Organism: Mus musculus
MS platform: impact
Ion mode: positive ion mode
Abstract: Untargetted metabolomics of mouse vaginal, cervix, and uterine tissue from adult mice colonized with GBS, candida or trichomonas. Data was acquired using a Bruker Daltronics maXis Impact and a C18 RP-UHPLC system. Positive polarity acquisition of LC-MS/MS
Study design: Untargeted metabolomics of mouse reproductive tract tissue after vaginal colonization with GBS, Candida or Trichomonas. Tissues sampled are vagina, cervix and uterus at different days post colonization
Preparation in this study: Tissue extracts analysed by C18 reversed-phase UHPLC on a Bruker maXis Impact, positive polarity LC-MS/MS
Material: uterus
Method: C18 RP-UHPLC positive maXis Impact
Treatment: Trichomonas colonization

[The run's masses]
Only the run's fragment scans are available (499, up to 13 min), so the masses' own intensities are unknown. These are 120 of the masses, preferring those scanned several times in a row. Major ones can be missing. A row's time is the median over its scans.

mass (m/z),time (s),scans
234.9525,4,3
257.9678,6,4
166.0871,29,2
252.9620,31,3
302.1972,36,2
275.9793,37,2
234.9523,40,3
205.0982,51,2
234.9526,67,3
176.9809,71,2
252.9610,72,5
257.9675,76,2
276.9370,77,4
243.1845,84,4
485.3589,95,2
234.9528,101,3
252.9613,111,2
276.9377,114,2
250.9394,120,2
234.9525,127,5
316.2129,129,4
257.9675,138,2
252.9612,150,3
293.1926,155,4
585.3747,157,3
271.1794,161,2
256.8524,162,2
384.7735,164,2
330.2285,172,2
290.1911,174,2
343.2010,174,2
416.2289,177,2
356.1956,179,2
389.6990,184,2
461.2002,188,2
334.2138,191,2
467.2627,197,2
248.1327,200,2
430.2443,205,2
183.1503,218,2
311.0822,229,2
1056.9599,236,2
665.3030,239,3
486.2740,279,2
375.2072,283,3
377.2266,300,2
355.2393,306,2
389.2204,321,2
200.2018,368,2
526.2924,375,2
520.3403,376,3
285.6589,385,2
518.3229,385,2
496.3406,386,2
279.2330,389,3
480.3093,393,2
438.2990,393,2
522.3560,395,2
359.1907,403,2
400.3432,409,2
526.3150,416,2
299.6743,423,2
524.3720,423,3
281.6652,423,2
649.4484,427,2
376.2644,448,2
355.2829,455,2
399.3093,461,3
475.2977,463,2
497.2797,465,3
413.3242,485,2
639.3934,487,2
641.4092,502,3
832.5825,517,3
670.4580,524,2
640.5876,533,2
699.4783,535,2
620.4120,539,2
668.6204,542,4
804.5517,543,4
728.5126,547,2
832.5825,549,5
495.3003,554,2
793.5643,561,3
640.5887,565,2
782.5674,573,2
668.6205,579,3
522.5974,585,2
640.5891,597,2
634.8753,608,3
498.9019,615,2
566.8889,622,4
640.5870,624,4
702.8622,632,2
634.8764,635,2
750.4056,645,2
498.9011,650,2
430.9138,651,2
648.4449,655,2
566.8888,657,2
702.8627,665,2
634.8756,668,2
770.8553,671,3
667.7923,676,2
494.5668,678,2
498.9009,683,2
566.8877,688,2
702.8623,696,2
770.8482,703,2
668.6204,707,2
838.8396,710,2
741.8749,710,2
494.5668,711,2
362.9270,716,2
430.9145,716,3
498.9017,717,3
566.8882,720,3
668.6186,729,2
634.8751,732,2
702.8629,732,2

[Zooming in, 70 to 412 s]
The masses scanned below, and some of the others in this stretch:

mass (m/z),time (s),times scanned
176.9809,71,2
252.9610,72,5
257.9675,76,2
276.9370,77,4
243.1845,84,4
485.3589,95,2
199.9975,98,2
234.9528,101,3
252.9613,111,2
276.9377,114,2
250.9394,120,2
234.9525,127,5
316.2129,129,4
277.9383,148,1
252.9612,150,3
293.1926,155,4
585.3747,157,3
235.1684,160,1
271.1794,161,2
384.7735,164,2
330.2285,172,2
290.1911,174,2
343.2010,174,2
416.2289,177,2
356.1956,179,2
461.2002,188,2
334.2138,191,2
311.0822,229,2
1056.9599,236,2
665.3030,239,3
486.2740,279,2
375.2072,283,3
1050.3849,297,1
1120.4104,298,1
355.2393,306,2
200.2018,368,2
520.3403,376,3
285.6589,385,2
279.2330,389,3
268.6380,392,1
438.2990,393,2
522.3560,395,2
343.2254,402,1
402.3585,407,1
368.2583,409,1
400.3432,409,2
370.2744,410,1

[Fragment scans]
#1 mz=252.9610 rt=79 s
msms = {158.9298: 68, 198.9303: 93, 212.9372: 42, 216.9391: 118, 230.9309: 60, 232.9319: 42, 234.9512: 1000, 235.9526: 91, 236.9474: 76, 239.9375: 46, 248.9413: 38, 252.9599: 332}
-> Likely inorganic or metal-containing ion. (p = 0.80)

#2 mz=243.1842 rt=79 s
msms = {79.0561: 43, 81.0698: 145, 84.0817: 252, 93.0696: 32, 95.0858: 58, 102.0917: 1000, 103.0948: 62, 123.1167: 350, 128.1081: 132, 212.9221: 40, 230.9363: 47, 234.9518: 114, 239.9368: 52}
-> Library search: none. No formula scored well. By mass alone: 95.0858 C7H11+, 84.0817 C5H10N+.

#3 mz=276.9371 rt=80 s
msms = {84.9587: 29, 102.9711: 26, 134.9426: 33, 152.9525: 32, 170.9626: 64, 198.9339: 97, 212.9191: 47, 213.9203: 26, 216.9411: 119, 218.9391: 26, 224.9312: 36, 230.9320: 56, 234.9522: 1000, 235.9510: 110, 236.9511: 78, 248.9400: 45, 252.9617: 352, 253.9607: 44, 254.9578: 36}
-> Likely inorganic or metal-containing ion. (p = 0.80)

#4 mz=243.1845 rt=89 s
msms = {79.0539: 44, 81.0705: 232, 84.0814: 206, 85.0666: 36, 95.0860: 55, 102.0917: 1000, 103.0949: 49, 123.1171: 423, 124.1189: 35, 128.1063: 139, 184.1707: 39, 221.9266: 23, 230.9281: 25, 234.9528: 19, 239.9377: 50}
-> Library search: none. No formula scored well. By mass alone: 123.1171 C9H15+, 95.0860 C7H11+, 84.0814 C5H10N+, 81.0705 C6H9+.

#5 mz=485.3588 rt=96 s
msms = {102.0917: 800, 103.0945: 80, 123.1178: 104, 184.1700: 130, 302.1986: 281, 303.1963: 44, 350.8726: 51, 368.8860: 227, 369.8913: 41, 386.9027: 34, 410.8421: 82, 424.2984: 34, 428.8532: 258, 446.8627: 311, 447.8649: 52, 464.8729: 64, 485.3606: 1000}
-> C26H49N2O6+; most likely C26H48N2O6 as [M+H]+. No structure assigned. (p = 0.80).
Assigned peaks: 102.0917 = C5H12NO+; 123.1178 = C9H15+; 184.1700 = C11H22NO+; 302.1986 = C15H28NO5+; 485.3606 = C26H49N2O6+ precursor
Structure candidates for C26H48N2O6 [M+H]+, most likely first: CC1(C)CC(OC(=O)CCC(=O)OC2CC(C)(C)N(CCO)C(C)(C)C2)CC(C)(C)N1CCO 0.45; CC(O)N1C(C)(C)CC(OC(=O)CCC(=O)OC2CC(C)(C)N(C(C)O)C(C)(C)C2)CC1(C)C 0.09; CCON1C(C)(C)CC(OC(=O)CCC(=O)OC2CC(C)(C)N(OCC)C(C)(C)C2)CC1(C)C 0.05; CC(C)C1CC(OC(=O)CCC(=O)OC2CC(C(C)C)N(O)C(C(C)C)C2)CC(C(C)C)N1O 0.04; CC1(C)CC(C(CC(=O)O)(C(=O)O)C2CC(C)(C)N(CCO)C(C)(C)C2)CC(C)(C)N1CCO 0.04; something else 0.33

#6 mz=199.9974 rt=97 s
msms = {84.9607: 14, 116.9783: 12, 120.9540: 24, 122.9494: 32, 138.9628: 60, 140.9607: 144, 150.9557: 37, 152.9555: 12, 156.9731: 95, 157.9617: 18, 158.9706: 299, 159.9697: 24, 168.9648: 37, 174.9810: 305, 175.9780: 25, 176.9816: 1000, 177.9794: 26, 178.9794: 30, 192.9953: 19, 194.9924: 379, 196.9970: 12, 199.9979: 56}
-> Likely inorganic or metal-containing ion. (p = 0.80)

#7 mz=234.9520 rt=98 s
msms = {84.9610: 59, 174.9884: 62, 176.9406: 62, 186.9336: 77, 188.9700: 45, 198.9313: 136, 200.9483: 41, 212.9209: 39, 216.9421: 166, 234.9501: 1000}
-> Likely inorganic or metal-containing ion. A better scan would help confirm this. (p = 0.78)

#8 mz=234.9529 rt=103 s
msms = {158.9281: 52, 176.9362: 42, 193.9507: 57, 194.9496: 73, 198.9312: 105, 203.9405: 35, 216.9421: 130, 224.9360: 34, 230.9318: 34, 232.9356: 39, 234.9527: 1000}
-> Likely inorganic or metal-containing ion. (p = 0.80)

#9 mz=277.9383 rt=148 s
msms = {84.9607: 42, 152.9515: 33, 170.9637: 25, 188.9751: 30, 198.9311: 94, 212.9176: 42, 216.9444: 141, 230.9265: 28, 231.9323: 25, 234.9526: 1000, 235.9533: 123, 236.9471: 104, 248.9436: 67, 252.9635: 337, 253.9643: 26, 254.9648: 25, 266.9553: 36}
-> Best ion formula, uncertain: C10H3Cl2NNaO3+. Some main peaks are unassigned, so the spectrum may be mixed.

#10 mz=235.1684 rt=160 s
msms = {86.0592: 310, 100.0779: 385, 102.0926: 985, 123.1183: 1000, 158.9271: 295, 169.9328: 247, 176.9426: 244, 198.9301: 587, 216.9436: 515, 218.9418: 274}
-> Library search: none. No formula scored well. By mass alone: 123.1183 C9H15+, 102.0926 C5H12NO+.

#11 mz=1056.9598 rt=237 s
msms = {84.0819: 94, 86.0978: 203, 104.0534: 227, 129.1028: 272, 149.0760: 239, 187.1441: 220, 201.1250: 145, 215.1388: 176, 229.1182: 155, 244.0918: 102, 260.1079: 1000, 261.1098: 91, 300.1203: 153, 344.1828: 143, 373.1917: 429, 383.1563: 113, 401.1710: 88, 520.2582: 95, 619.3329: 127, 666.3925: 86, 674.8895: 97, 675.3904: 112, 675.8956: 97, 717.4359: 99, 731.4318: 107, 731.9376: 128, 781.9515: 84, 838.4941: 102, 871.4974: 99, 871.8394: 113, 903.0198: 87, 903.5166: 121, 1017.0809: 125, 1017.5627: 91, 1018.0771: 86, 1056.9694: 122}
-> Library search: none. No formula scored well. By mass alone: 86.0978 C5H12N+, 84.0819 C5H10N+.

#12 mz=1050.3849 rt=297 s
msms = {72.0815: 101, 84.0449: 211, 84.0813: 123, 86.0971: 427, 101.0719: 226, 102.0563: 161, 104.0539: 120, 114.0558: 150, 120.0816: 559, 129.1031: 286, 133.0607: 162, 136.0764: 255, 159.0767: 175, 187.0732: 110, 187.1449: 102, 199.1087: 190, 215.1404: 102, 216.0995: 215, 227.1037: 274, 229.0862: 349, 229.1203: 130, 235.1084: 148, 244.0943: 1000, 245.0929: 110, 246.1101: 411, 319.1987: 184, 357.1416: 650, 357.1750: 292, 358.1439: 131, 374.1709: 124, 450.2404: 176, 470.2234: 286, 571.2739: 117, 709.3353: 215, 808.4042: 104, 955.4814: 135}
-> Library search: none. No formula scored well. By mass alone: 120.0816 C8H10N+, 114.0558 C5H8NO2+, 102.0563 C4H8NO2+, 101.0719 C4H9N2O+, 86.0971 C5H12N+, 84.0813 C5H10N+, 84.0449 C4H6NO+, 72.0815 C4H10N+.

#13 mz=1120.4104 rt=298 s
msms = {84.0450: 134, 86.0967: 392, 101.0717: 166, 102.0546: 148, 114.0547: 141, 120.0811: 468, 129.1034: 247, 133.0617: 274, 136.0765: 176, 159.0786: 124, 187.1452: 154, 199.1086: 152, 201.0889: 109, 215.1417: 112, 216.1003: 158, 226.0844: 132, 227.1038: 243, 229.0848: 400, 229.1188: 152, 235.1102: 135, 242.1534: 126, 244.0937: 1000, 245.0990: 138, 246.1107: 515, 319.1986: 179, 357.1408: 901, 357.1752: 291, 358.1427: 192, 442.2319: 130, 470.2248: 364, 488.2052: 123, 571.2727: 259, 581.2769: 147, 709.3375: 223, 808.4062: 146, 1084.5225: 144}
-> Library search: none. No formula scored well. By mass alone: 120.0811 C8H10N+, 102.0546 C4H8NO2+, 101.0717 C4H9N2O+, 86.0967 C5H12N+, 84.0450 C4H6NO+.

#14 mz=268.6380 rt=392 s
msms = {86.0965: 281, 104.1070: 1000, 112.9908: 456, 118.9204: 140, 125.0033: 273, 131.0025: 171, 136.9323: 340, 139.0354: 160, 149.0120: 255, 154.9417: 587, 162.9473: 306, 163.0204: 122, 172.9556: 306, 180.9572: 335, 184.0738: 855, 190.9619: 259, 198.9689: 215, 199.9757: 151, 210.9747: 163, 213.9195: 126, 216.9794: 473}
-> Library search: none. No formula scored well.

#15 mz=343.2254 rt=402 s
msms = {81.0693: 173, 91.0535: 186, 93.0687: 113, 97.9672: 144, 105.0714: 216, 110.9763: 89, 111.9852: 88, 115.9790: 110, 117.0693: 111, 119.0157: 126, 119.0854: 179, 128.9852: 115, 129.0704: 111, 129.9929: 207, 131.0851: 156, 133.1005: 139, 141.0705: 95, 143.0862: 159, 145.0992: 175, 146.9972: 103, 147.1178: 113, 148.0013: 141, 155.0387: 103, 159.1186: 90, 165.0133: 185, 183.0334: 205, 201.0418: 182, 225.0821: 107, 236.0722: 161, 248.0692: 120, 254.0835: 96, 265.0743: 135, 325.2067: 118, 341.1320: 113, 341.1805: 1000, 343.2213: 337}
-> Best ion formula, uncertain: C20H32NaO3+. A better scan would help confirm this. Some main peaks are unassigned, so the spectrum may be mixed.

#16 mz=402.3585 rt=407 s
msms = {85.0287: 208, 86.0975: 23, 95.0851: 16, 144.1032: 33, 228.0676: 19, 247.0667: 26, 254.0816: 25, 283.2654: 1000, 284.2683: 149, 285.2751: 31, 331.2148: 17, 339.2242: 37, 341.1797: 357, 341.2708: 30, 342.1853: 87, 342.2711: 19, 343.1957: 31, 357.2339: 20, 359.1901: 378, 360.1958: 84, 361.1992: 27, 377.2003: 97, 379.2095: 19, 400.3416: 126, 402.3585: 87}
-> Tentatively 2-hexadecanoyloxyethyl-bis(2-hydroxyethyl)-methylazanium, CCCCCCCCCCCCCCCC(=O)OCC[N+](C)(CCO)CCO or a related isomer (C23H48NO4, [M]+). A better scan would help confirm this. (p = 0.64).
Assigned peaks: 85.0287 = C4H5O2+; 283.2654 = C18H35O2+; 402.3585 = C23H48NO4+ precursor

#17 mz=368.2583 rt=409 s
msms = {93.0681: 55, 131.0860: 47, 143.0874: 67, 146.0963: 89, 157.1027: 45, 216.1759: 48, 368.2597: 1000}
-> Best ion formula, uncertain: C24H34NO2+. A better scan would help confirm this. (p = 0.81).
Assigned peaks: 131.0860 = C10H11+; 146.0963 = C10H12N+; 157.1027 = C12H13+; 216.1759 = C15H22N+; 368.2597 = C24H34NO2+ precursor
Structure candidates for C24H33NO2 [M+H]+, most likely first: CC(NCCOc1ccc(C(C)(C)C)cc1)C(O)c1ccc2c(c1)CCC2 0.06; CCC=CCC(O)C=CC=CC=CC(O)CCN1CCc2ccccc2C1 0.03; CC12CCCC(=O)OC3CC3C1C1CC3(CC3)C3=CC(=N)CCC3C1CC2 0.03; something else 0.88

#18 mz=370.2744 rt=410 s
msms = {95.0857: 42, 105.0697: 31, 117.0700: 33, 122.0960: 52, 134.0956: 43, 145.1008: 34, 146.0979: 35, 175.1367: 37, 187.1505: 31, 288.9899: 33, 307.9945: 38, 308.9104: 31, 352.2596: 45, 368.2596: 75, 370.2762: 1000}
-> Best ion formula, uncertain: C24H36NO2+.

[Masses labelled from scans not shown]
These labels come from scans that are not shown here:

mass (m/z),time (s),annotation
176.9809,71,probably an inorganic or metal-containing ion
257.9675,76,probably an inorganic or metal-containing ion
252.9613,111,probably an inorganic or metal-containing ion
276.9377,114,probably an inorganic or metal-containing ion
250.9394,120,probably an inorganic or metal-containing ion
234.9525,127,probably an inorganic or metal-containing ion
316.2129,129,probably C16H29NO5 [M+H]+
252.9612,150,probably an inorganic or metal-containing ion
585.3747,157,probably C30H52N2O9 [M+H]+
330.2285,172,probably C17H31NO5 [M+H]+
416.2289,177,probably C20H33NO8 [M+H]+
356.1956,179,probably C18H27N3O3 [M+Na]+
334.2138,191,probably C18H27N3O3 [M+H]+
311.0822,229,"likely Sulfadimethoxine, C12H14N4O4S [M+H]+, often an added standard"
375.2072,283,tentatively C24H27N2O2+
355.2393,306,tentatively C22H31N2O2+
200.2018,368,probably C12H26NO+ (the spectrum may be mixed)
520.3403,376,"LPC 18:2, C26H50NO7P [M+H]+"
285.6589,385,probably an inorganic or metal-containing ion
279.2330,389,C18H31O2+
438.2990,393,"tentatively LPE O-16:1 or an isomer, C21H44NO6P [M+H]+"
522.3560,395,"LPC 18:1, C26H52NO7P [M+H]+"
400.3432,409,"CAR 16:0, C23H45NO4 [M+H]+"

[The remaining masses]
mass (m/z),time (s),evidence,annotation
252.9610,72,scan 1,probably an inorganic or metal-containing ion
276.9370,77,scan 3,probably an inorganic or metal-containing ion
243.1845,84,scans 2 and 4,unlabelled
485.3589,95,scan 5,probably C26H48N2O6 [M+H]+
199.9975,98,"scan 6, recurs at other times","probably an inorganic or metal-containing ion (perhaps background, or a peak's tail)"
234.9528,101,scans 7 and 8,probably an inorganic or metal-containing ion
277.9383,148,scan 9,tentatively C10H3Cl2NNaO3+ (the spectrum may be mixed)
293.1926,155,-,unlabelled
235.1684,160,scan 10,unlabelled
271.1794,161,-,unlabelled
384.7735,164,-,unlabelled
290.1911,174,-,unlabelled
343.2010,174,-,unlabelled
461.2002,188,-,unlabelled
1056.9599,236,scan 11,unlabelled
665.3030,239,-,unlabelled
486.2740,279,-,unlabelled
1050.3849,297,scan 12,unlabelled
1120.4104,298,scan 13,unlabelled
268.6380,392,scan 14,unlabelled
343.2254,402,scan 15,tentatively C20H32NaO3+ (the spectrum may be mixed)
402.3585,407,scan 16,"tentatively 2-hexadecanoyloxyethyl-bis(2-hydroxyethyl)-methylazanium or an isomer, C23H48NO4 [M]+, usually a lab contaminant"
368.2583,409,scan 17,tentatively C24H34NO2+
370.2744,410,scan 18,tentatively C24H36NO2+